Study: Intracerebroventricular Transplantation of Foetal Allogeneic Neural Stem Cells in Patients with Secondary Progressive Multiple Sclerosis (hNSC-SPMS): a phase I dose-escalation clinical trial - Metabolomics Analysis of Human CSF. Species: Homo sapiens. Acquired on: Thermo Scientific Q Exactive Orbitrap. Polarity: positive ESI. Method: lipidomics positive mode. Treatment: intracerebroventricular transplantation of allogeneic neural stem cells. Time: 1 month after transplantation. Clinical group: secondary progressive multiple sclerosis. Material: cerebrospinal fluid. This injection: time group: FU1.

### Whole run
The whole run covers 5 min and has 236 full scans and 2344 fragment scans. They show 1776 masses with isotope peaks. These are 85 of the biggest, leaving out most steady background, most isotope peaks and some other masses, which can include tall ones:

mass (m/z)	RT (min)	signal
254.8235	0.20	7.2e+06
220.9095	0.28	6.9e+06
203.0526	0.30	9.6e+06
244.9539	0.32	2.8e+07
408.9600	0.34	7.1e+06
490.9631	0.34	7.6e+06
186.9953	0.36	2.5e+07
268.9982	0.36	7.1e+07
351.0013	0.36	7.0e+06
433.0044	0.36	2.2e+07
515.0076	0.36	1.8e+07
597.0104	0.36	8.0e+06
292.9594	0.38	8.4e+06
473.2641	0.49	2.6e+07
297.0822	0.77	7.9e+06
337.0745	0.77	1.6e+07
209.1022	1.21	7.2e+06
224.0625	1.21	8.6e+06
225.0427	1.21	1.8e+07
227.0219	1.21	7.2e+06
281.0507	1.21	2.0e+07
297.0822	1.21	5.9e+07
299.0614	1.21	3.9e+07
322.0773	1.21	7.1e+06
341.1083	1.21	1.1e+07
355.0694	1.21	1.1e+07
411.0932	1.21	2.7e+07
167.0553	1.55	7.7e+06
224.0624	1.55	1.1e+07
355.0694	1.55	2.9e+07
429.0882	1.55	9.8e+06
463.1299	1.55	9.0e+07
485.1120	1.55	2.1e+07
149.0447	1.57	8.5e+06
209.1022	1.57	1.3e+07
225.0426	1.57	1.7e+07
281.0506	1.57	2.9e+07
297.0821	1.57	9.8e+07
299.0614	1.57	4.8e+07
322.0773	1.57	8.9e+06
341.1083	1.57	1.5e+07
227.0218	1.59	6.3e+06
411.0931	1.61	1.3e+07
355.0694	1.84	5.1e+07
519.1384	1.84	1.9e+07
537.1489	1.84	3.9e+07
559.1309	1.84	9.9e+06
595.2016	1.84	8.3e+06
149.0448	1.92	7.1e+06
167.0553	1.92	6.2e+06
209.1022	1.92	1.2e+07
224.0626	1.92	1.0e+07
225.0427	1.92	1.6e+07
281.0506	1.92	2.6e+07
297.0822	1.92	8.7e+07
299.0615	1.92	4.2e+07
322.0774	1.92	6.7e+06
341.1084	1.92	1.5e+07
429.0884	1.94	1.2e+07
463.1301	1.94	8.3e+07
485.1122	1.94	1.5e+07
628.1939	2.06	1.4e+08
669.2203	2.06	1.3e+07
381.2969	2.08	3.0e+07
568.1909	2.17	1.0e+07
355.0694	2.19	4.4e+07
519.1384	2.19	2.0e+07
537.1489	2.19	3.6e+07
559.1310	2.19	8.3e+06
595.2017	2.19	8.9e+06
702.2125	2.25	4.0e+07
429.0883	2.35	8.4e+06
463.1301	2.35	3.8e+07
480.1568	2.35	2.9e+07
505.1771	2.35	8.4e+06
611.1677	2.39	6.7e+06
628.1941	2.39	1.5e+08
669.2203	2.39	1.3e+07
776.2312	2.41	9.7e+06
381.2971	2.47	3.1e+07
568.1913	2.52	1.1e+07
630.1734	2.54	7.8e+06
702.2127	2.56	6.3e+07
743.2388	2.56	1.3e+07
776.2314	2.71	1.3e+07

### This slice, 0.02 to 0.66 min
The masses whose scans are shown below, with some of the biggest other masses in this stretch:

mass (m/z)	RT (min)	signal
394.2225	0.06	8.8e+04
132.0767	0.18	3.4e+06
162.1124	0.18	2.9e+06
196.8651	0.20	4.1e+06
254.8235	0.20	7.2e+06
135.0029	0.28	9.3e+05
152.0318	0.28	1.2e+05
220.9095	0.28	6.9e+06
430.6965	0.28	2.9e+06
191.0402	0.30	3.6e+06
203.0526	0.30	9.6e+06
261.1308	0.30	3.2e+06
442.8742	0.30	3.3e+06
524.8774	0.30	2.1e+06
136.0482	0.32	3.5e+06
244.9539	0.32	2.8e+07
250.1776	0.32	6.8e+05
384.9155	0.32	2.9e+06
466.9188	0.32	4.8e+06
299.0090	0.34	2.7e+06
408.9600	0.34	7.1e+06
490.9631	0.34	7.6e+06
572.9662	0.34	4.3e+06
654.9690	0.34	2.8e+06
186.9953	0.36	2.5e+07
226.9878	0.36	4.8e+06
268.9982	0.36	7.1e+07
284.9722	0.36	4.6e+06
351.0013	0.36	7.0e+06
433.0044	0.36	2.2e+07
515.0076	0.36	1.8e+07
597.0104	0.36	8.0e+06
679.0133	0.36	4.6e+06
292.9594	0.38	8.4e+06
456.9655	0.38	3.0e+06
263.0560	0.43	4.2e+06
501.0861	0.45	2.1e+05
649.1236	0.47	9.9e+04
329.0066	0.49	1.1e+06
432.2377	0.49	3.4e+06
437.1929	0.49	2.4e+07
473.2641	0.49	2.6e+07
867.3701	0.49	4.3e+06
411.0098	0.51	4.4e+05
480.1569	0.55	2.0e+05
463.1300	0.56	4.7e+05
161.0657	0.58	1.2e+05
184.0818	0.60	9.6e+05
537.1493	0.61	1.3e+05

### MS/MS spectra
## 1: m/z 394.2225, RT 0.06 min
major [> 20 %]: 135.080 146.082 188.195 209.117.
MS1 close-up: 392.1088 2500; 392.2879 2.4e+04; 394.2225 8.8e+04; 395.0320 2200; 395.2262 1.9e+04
Composition C21H32NO6+; not identified further. Likely class: Benzene and substituted derivatives.
Assigned peaks: 209.117 C12H17O3+ loss of C9H15NO3 | 135.080 C9H11O+

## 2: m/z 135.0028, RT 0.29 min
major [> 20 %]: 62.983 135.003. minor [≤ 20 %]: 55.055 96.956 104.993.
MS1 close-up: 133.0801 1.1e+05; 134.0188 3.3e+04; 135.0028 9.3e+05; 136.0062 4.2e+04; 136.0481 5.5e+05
Reads as inorganic or metal-containing ion.

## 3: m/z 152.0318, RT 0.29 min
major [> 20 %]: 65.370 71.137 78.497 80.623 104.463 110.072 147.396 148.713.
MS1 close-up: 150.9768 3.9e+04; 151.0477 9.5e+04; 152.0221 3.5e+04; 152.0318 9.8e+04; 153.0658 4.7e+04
Ion formula probably C5H7NNaO3+. This ion alone may not settle the call. Some main peaks are unassigned, so the spectrum may be mixed.

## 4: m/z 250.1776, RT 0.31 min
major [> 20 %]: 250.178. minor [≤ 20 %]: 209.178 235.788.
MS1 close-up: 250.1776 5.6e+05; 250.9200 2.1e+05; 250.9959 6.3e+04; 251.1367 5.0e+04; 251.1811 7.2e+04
Composition C13H25NNaO2+; not identified further. This ion alone may not settle the call.

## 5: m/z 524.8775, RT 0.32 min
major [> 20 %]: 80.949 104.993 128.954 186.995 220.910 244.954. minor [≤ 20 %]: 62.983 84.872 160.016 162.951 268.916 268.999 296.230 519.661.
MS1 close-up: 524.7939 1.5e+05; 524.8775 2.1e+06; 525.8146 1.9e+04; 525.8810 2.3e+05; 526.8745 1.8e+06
Reads as inorganic or metal-containing ion.

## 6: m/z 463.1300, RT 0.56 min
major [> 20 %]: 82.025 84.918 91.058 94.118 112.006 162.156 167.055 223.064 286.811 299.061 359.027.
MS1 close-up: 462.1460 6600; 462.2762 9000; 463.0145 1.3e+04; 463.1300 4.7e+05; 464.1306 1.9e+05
Reads as siloxane background ion.

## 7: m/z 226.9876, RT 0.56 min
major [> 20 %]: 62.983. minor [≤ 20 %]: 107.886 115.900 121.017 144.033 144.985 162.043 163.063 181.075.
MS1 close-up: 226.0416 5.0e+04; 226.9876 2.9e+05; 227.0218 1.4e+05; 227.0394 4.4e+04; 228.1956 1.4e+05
Reads as salt cluster ion (C4H7O5Na4+).

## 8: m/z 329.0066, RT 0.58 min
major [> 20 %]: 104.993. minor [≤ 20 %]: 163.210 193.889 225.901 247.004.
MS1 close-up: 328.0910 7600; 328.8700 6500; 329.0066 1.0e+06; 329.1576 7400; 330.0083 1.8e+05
Ranked ion formulas (unconfirmed): C11H9N2O8S+ 0.17.

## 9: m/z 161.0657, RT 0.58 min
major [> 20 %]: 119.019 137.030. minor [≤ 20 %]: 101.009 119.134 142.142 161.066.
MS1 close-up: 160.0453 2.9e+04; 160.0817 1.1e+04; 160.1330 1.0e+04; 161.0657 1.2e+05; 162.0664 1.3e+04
Reads as magnesium adduct ion (MgC5H13O4+).

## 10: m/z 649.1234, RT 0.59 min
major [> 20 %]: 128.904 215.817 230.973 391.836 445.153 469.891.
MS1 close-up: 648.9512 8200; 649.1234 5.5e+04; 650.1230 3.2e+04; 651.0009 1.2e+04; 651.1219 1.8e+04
Reads as inorganic or metal-containing ion.

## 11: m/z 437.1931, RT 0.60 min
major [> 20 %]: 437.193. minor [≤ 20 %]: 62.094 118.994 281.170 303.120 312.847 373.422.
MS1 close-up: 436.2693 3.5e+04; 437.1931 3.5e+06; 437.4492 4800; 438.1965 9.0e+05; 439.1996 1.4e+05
Composition C24H30NaO6+; not identified further. A better scan would help confirm this.

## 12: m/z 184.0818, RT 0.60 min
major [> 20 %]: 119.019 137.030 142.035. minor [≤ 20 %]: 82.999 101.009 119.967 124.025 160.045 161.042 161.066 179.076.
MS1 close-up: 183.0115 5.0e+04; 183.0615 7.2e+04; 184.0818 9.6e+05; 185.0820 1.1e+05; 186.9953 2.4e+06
Reads as magnesium adduct ion (MgC7H14NO3+).

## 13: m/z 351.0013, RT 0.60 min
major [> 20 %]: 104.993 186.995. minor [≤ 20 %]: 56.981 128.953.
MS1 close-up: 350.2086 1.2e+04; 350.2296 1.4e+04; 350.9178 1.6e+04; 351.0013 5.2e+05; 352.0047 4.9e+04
Reads as salt cluster ion (C8H12O8Na5+).

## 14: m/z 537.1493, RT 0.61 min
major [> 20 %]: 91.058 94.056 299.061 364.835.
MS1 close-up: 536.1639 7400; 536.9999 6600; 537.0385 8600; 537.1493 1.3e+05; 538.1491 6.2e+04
Reads as siloxane background ion. A better scan would help confirm this.

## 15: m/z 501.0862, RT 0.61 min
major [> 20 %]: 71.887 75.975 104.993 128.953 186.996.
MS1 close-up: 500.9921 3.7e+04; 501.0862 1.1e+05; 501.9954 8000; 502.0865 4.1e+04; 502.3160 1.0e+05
Ion formula probably C23H21F3KN2O3S+. This ion alone may not settle the call.
Assigned peaks: 104.993 C2H2FN2S+

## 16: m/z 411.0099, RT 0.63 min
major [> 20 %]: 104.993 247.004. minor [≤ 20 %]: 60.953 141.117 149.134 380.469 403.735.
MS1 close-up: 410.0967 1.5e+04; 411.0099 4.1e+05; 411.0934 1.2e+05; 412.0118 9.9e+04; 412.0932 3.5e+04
Ranked ion formulas (unconfirmed): C10H13N4O10P2+ 0.63. The first would be C10H12N4O10P2 as [M+H]+.

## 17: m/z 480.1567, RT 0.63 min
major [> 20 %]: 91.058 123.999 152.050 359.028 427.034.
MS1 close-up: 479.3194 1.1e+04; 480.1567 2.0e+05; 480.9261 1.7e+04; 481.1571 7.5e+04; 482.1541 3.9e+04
Reads as siloxane background ion. A better scan would help confirm this.

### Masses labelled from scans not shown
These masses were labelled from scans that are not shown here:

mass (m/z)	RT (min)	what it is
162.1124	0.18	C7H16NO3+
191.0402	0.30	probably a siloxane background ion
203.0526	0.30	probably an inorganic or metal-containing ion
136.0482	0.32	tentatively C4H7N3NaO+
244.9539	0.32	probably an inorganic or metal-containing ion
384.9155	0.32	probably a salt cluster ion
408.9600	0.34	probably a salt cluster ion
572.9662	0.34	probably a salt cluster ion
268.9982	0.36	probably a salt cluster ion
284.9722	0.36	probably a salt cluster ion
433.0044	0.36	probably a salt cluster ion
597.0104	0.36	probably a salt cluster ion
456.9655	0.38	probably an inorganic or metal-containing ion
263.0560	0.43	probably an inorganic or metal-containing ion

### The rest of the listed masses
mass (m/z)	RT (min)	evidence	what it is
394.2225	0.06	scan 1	C21H32NO6+
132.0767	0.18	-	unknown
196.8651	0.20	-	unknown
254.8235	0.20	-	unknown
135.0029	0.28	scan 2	probably an inorganic or metal-containing ion
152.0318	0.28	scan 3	tentatively C5H7NNaO3+ (the spectrum may be mixed)
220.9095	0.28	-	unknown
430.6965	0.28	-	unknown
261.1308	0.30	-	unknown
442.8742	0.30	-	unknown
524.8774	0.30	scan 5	probably an inorganic or metal-containing ion
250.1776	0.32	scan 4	probably C13H25NNaO2+
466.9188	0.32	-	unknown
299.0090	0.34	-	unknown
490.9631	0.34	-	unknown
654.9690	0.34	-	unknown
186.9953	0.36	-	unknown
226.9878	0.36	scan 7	probably a salt cluster ion
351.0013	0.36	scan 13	probably a salt cluster ion
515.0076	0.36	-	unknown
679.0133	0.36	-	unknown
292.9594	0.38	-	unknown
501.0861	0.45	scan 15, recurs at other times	tentatively C23H21F3KN2O3S+ (perhaps background, or a peak's tail)
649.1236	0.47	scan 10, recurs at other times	probably an inorganic or metal-containing ion (perhaps background, or a peak's tail)
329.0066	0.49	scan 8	unknown
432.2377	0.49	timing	probably [M+NH4]+ of the molecule that gives 437.1929 (C24H30O6)
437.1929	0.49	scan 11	probably C24H30NaO6+, which with 432.2377 and 867.3701 fits [M+Na]+ of C24H30O6
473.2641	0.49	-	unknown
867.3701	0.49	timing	probably [2M+K]+ of the molecule that gives 437.1929 (C24H30O6)
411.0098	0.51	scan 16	unknown
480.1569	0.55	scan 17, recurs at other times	probably a siloxane background ion (perhaps background, or a peak's tail)
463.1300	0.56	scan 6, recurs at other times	probably a siloxane background ion (perhaps background, or a peak's tail)
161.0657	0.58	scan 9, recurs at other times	probably a magnesium adduct ion (perhaps background, or a peak's tail)
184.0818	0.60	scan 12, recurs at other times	probably a magnesium adduct ion (perhaps background, or a peak's tail)
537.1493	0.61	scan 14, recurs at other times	probably a siloxane background ion (perhaps background, or a peak's tail)

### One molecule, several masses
- At 0.49 min, 3 masses probably come from one molecule, C24H30O6: 437.1929 [M+Na]+, 432.2377 [M+NH4]+ and 867.3701 [2M+K]+.